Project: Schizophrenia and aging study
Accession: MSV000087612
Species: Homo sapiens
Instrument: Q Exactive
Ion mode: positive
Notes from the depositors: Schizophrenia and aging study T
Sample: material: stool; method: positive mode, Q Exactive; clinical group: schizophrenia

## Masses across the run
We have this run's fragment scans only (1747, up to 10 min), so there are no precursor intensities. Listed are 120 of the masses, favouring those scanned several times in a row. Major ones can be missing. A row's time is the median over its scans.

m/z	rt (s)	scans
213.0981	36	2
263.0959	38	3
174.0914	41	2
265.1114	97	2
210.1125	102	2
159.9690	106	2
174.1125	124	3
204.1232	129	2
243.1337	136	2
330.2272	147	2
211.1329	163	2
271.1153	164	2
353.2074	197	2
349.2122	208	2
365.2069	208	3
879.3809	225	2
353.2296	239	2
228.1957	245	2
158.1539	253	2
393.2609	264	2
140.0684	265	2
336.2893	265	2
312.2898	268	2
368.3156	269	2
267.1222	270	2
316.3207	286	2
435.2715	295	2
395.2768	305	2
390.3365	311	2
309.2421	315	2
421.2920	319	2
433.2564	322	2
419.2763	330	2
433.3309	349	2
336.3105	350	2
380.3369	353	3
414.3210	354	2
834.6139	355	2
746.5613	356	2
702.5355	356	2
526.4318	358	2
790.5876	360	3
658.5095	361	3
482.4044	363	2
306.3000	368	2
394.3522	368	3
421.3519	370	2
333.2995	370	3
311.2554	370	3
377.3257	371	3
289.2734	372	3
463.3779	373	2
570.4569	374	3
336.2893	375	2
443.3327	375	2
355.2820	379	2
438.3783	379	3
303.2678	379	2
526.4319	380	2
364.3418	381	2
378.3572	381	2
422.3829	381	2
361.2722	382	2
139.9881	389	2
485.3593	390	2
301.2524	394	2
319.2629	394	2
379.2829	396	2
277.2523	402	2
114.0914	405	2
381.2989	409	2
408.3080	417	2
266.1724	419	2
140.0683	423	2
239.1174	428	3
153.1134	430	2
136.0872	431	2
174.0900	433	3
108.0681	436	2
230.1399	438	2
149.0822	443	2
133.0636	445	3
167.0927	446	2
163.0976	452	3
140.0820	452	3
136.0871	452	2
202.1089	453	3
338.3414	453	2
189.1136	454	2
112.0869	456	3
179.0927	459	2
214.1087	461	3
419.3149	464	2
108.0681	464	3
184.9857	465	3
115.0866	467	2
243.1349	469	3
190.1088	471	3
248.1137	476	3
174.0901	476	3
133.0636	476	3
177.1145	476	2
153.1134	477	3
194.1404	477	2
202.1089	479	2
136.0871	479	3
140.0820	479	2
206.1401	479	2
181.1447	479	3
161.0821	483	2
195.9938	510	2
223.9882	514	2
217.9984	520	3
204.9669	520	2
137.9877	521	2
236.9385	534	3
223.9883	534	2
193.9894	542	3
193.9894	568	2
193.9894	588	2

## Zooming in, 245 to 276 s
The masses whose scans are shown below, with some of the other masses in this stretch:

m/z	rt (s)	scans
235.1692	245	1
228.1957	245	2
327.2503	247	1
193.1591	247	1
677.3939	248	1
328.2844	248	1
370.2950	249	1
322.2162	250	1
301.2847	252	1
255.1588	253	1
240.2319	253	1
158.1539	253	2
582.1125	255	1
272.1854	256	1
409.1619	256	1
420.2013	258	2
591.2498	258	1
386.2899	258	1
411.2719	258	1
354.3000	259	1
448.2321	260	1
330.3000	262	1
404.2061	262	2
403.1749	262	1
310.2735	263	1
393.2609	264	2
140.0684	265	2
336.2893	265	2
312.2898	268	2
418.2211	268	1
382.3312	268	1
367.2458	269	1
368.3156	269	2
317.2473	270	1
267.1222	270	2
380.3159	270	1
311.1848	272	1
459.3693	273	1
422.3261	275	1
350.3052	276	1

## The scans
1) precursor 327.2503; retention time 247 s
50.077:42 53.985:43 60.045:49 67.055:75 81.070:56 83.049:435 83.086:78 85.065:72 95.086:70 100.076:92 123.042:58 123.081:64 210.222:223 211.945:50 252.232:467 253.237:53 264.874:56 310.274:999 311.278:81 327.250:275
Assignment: Low-mass fragments fit 123.081 C8H11O+, 100.076 C5H10NO+, 95.086 C7H11+, 85.065 C5H9O+, 83.086 C6H11+, 83.049 C5H7O+, 81.070 C6H9+, 67.055 C5H7+.

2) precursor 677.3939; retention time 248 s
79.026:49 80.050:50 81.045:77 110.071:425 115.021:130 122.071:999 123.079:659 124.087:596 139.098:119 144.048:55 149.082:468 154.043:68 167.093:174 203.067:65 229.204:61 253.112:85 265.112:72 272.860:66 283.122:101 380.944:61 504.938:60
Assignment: Low-mass fragments fit 167.093 C7H11N4O+, 149.082 C7H9N4+, 139.098 C6H11N4+, 124.087 C6H10N3+, 122.071 C6H8N3+, 110.071 C5H8N3+, 81.045 C4H5N2+.

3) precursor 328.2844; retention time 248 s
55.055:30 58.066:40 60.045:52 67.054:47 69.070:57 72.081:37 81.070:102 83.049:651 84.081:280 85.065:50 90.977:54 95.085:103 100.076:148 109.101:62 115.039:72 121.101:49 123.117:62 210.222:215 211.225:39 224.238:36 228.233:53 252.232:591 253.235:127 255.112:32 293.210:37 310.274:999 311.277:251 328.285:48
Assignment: The ion is C19H38NO3+.
Annotated peaks:
  60.045 = C2H6NO+
  67.054 = C5H7+
  69.070 = C5H9+
  81.070 = C6H9+
  83.049 = C5H7O+
  84.081 = C5H10N+
  85.065 = C5H9O+
  95.085 = C7H11+
  100.076 = C5H10NO+
  109.101 = C8H13+
  115.039 = C5H7O3+
  121.101 = C9H13+
  123.117 = C9H15+
  210.222 = C14H28N+ loss of C5H10O3
  228.233 = C14H30NO+ loss of C5H8O2
  252.232 = C16H30NO+ loss of C3H8O2
  310.274 = C19H36NO2+ loss of H2O
  328.285 = precursor

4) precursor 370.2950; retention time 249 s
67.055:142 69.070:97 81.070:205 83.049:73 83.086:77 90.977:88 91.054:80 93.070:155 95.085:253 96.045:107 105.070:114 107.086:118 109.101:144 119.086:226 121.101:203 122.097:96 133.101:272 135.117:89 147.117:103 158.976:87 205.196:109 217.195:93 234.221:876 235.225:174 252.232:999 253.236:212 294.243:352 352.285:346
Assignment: The ion is C21H40NO4+.
Annotated peaks:
  67.055 = C5H7+
  69.070 = C5H9+
  81.070 = C6H9+
  83.049 = C5H7O+
  83.086 = C6H11+
  91.054 = C7H7+
  93.070 = C7H9+
  95.085 = C7H11+
  96.045 = C5H6NO+
  105.070 = C8H9+
  107.086 = C8H11+
  109.101 = C8H13+
  119.086 = C9H11+
  121.101 = C9H13+
  122.097 = C8H12N+
  133.101 = C10H13+
  135.117 = C10H15+
  147.117 = C11H15+
  205.196 = C15H25+ loss of C6H15NO4
  234.221 = C16H28N+ loss of C5H12O4
  252.232 = C16H30NO+ loss of C5H10O3
  294.243 = C18H32NO2+ loss of C3H8O2
  352.285 = C21H38NO3+ loss of H2O

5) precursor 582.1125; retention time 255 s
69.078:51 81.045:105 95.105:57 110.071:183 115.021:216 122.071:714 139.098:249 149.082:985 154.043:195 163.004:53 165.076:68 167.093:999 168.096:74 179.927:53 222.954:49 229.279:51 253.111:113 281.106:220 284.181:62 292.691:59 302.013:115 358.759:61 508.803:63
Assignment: Low-mass fragments fit 167.093 C7H11N4O+, 149.082 C7H9N4+, 139.098 C6H11N4+, 122.071 C6H8N3+, 110.071 C5H8N3+, 81.045 C4H5N2+.

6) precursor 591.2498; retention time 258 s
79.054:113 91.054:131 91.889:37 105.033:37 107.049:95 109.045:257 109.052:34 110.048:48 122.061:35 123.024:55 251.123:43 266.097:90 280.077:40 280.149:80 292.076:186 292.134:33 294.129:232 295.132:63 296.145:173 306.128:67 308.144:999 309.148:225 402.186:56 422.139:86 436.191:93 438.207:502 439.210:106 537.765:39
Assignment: Ion C33H36FN2O7+, likely [M+H]+ of C33H35FN2O7; structure open.
Annotated peaks:
  79.054 = C6H7+
  91.054 = C7H7+
  107.049 = C7H7O+
  109.045 = C7H6F+
  123.024 = C7H4FO+
  280.077 = C17H11FNO2+
  280.149 = C19H19FN+
  294.129 = C19H17FNO+
  296.145 = C19H19FNO+
  402.186 = C26H25FNO2+ loss of C7H11NO5
  422.139 = C24H21FNO5+ loss of C9H15NO2
  436.191 = C29H26NO3+ loss of C4H10FNO4

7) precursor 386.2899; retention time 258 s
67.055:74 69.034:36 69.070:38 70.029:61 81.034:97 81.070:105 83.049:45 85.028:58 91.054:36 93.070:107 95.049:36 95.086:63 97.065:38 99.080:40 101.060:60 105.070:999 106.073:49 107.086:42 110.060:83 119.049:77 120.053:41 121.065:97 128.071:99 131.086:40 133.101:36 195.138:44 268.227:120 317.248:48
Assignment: The ion is C21H40NO5+.
Annotated peaks:
  67.055 = C5H7+
  70.029 = C3H4NO+
  81.034 = C5H5O+
  81.070 = C6H9+
  83.049 = C5H7O+
  85.028 = C4H5O2+
  93.070 = C7H9+
  95.086 = C7H11+
  101.060 = C5H9O2+
  105.070 = C8H9+
  107.086 = C8H11+
  110.060 = C6H8NO+
  119.049 = C8H7O+
  121.065 = C8H9O+
  128.071 = C6H10NO2+
  131.086 = C10H11+
  195.138 = C12H19O2+ loss of C9H21NO3
  268.227 = C16H30NO2+ loss of C5H10O3

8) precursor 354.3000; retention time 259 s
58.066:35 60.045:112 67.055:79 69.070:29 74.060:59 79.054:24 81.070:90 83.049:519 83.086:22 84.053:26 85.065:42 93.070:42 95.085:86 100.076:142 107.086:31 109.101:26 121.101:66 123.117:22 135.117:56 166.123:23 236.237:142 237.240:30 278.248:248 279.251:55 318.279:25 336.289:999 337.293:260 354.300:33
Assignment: Ion C21H40NO3+, likely [M+H]+ of C21H39NO3; structure open.
Annotated peaks:
  60.045 = C2H6NO+
  67.055 = C5H7+
  74.060 = C3H8NO+
  81.070 = C6H9+
  83.049 = C5H7O+
  85.065 = C5H9O+
  93.070 = C7H9+
  95.085 = C7H11+
  100.076 = C5H10NO+
  121.101 = C9H13+
  135.117 = C10H15+
  236.237 = C16H30N+ loss of C5H10O3
  278.248 = C18H32NO+ loss of C3H8O2
  336.289 = C21H38NO2+ loss of H2O
  354.300 = precursor

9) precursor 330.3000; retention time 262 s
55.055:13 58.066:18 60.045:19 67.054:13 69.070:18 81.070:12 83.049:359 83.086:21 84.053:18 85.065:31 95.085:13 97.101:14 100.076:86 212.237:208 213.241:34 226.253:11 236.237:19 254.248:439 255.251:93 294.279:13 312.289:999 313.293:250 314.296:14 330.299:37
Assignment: Ion C19H40NO3+, likely [M+H]+ of C19H39NO3; structure open.
Annotated peaks:
  83.049 = C5H7O+
  100.076 = C5H10NO+
  212.237 = C14H30N+ loss of C5H10O3
  254.248 = C16H32NO+ loss of C3H8O2
  312.289 = C19H38NO2+ loss of H2O
  330.299 = precursor

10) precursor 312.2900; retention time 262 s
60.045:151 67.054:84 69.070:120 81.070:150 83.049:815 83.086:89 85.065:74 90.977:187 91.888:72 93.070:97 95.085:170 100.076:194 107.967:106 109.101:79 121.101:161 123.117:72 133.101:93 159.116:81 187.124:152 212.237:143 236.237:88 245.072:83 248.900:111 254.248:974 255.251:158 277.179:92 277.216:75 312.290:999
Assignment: Best ion formula, uncertain: C19H38NO2+.
Annotated peaks:
  60.045 = C2H6NO+
  67.054 = C5H7+
  69.070 = C5H9+
  81.070 = C6H9+
  83.049 = C5H7O+
  83.086 = C6H11+
  85.065 = C5H9O+
  93.070 = C7H9+
  95.085 = C7H11+
  100.076 = C5H10NO+
  109.101 = C8H13+
  121.101 = C9H13+
  123.117 = C9H15+ loss of C10H23NO2
  133.101 = C10H13+
  159.116 = C12H15+
  212.237 = C14H30N+ loss of C5H8O2
  236.237 = C16H30N+ loss of C3H8O2
  254.248 = C16H32NO+ loss of C3H6O
  312.290 = precursor

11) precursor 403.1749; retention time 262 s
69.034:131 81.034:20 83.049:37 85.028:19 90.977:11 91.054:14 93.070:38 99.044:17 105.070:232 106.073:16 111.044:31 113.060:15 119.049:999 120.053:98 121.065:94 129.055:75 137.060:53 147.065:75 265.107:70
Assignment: Ion C22H27O7+, likely [M+H]+ of C22H26O7; structure open.
Annotated peaks:
  69.034 = C4H5O+
  105.070 = C8H9+
  119.049 = C8H7O+
  121.065 = C8H9O+
  129.055 = C6H9O3+
  137.060 = C8H9O2+
  147.065 = C6H11O4+
  265.107 = C14H17O5+ loss of C8H10O2
Possible structures for C22H26O7 [M+H]+ (probability):
  Cc1ccc(C2OC3COC(c4ccc(CO)cc4)OC3C(C(O)CO)O2)cc1 (in silico) (0.06)
  Cc1ccc(C2OCC3OC(c4ccc(CO)cc4)OC(C(O)CO)C3O2)cc1 (in silico) (0.04)
  Cc1ccc(C(=O)OCC(O)C(O)C(O)C2COC(c3ccc(C)cc3)O2)cc1 (in silico) (0.04)
  something else (0.86)

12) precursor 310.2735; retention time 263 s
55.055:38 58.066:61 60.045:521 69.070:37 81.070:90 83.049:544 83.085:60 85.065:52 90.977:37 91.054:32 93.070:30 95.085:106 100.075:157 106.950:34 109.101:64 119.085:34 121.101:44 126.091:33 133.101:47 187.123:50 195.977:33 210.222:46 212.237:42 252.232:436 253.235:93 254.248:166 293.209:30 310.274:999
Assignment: The ion is C19H36NO2+.
Annotated peaks:
  55.055 = C4H7+
  58.066 = C3H8N+
  60.045 = C2H6NO+
  69.070 = C5H9+
  81.070 = C6H9+
  83.049 = C5H7O+
  83.085 = C6H11+
  85.065 = C5H9O+
  91.054 = C7H7+
  93.070 = C7H9+
  95.085 = C7H11+
  100.075 = C5H10NO+
  109.101 = C8H13+
  119.085 = C9H11+
  121.101 = C9H13+ loss of C10H23NO2
  126.091 = C7H12NO+ loss of C12H24O
  133.101 = C10H13+
  210.222 = C14H28N+ loss of C5H8O2
  212.237 = C14H30N+ loss of C5H6O2
  252.232 = C16H30NO+ loss of C3H6O
  254.248 = C16H32NO+ loss of C3H4O
  310.274 = precursor

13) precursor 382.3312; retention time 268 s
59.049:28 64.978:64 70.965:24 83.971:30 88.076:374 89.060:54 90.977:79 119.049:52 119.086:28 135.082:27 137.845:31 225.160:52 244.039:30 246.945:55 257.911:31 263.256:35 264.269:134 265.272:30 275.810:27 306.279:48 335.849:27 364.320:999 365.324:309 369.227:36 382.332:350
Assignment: Likely the lipid Cer 23:2;O2 (C23H43NO3, [M+H]+).
Annotated peaks:
  88.076 = C4H10NO+
  119.049 = C8H7O+
  264.269 = C18H34N+ loss of C5H10O3
  306.279 = C20H36NO+ loss of C3H8O2
  364.320 = C23H42NO2+ loss of H2O
  382.332 = precursor

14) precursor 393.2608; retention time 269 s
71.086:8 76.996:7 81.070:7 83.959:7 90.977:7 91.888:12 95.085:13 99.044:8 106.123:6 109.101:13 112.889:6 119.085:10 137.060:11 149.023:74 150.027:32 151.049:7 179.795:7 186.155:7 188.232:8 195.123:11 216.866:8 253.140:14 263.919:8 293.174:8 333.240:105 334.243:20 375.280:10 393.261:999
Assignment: Ion C21H38NaO5+, likely [M+Na]+ of C21H38O5; structure open.
Annotated peaks:
  71.086 = C5H11+
  81.070 = C6H9+
  95.085 = C7H11+
  99.044 = C5H7O2+
  109.101 = C8H13+
  119.085 = C9H11+
  137.060 = C8H9O2+
  195.123 = C8H19O5+ loss of C13H19Na
  253.140 = C12H22NaO4+ loss of C9H16O
  333.240 = C19H34NaO3+ loss of C2H4O2
  393.261 = precursor
Possible structures for C21H38O5 [M+Na]+ (probability):
  1,4r-diacetoxy-2r-hydroxy-n-heptadeca-16-ene, C=CCCCCCCCCCCCC(CC(O)COC(C)=O)OC(C)=O (0.05)
  [(2R,4R)-2-acetyloxy-1-hydroxyheptadec-16-en-4-yl] acetate, C=CCCCCCCCCCCCC(CC(CO)OC(C)=O)OC(C)=O (0.03)
  something else (0.92)

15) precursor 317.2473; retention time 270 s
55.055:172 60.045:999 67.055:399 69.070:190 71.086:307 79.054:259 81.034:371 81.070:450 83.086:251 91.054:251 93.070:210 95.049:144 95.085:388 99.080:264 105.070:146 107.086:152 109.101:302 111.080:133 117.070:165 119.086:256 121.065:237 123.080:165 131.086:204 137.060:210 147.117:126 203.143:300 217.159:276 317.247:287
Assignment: The ion is C21H33O2+.
Annotated peaks:
  55.055 = C4H7+
  67.055 = C5H7+
  69.070 = C5H9+
  71.086 = C5H11+
  79.054 = C6H7+
  81.034 = C5H5O+
  81.070 = C6H9+
  83.086 = C6H11+
  91.054 = C7H7+
  93.070 = C7H9+
  95.049 = C6H7O+
  95.085 = C7H11+
  99.080 = C6H11O+
  105.070 = C8H9+
  107.086 = C8H11+
  109.101 = C8H13+
  111.080 = C7H11O+
  117.070 = C9H9+
  119.086 = C9H11+ loss of C12H22O2
  121.065 = C8H9O+ loss of C13H24O
  123.080 = C8H11O+ loss of C13H22O
  131.086 = C10H11+ loss of C11H22O2
  137.060 = C8H9O2+ loss of C13H24
  147.117 = C11H15+ loss of C10H18O2
  203.143 = C14H19O+ loss of C7H14O
  217.159 = C15H21O+ loss of C6H12O
  317.247 = precursor
Possible structures for C21H32O2 [M+H]+ (probability):
  CCCCCC(=O)C=CC=CCCCCCCCc1ccco1 (in silico) (0.11)
  something else (0.89)

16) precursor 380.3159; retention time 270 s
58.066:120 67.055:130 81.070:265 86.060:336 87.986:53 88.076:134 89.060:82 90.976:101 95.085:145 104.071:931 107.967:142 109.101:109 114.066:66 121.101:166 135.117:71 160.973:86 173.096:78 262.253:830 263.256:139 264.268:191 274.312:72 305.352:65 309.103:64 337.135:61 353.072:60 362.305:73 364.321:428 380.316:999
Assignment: Ion C23H42NO3+, likely [M+H]+ of C23H41NO3; structure open.
Annotated peaks:
  58.066 = C3H8N+
  67.055 = C5H7+
  81.070 = C6H9+
  86.060 = C4H8NO+
  88.076 = C4H10NO+
  95.085 = C7H11+
  104.071 = C4H10NO2+
  109.101 = C8H13+
  121.101 = C9H13+
  135.117 = C10H15+
  173.096 = C12H13O+
  262.253 = C18H32N+ loss of C5H10O3
  264.268 = C18H34N+ loss of C5H8O3
  362.305 = C23H40NO2+ loss of H2O
  380.316 = precursor

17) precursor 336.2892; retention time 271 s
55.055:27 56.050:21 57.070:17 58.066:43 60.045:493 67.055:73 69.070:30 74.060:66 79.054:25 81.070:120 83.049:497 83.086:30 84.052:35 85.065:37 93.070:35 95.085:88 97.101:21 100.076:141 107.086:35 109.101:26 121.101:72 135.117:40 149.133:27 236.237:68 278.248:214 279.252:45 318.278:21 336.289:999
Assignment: The ion is C21H38NO2+.
Annotated peaks:
  55.055 = C4H7+
  56.050 = C3H6N+
  58.066 = C3H8N+
  60.045 = C2H6NO+
  67.055 = C5H7+
  69.070 = C5H9+
  74.060 = C3H8NO+
  79.054 = C6H7+
  81.070 = C6H9+
  83.049 = C5H7O+
  83.086 = C6H11+
  85.065 = C5H9O+
  93.070 = C7H9+
  95.085 = C7H11+
  97.101 = C7H13+
  100.076 = C5H10NO+
  107.086 = C8H11+
  109.101 = C8H13+
  121.101 = C9H13+
  135.117 = C10H15+
  149.133 = C11H17+ loss of C10H21NO2
  236.237 = C16H30N+ loss of C5H8O2
  278.248 = C18H32NO+ loss of C3H6O
  318.278 = C21H36NO+ loss of H2O
  336.289 = precursor

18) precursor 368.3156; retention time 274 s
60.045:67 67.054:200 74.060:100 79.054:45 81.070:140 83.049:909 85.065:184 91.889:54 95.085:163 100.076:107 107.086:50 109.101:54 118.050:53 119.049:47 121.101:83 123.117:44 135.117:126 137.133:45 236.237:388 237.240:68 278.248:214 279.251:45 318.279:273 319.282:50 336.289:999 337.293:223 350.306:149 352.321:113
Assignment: Ion C22H42NO3+, likely [M+H]+ of C22H41NO3; structure open.
Annotated peaks:
  60.045 = C2H6NO+
  67.054 = C5H7+
  74.060 = C3H8NO+
  79.054 = C6H7+
  81.070 = C6H9+
  83.049 = C5H7O+
  85.065 = C5H9O+
  95.085 = C7H11+
  100.076 = C5H10NO+
  107.086 = C8H11+
  109.101 = C8H13+
  118.050 = C4H8NO3+
  119.049 = C8H7O+
  121.101 = C9H13+
  123.117 = C9H15+
  135.117 = C10H15+
  137.133 = C10H17+
  236.237 = C16H30N+ loss of C6H12O3
  278.248 = C18H32NO+ loss of C4H10O2
  318.279 = C21H36NO+
  336.289 = C21H38NO2+ loss of CH4O
  350.306 = C22H40NO2+ loss of H2O

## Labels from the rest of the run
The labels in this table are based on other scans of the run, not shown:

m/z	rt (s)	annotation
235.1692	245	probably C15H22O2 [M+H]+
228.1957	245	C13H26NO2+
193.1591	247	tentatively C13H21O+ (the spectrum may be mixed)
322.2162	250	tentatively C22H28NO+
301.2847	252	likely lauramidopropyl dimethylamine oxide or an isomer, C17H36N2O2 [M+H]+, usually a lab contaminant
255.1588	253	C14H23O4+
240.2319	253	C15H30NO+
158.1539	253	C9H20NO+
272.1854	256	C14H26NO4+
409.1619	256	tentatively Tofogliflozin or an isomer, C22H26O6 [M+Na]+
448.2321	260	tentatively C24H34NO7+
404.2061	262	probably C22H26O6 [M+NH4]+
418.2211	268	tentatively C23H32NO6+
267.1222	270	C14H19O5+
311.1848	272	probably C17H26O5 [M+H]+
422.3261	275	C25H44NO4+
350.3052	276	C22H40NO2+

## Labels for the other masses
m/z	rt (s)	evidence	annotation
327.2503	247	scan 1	no label
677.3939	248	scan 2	no label
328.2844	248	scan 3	C19H38NO3+
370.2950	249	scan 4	C21H40NO4+
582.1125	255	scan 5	no label
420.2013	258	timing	probably [M+NH4]+ of the molecule that gives 403.1749 (C22H26O7)
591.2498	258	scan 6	probably C33H35FN2O7 [M+H]+
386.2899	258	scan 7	C21H40NO5+
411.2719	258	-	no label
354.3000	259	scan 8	probably C21H39NO3 [M+H]+
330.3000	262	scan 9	probably C19H39NO3 [M+H]+
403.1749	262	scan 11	probably C22H26O7 [M+H]+
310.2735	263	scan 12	C19H36NO2+
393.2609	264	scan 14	probably C21H38O5 [M+Na]+
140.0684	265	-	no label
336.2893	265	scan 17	C21H38NO2+
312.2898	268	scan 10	tentatively C19H38NO2+
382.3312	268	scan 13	likely Cer 23:2;O2, C23H43NO3 [M+H]+
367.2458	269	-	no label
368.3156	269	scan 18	probably C22H41NO3 [M+H]+
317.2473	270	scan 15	C21H33O2+
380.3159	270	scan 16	probably C23H41NO3 [M+H]+
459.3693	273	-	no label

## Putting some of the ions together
- At 262 s, 2 masses probably come from one molecule, C22H26O7: 403.1749 [M+H]+ and 420.2013 [M+NH4]+.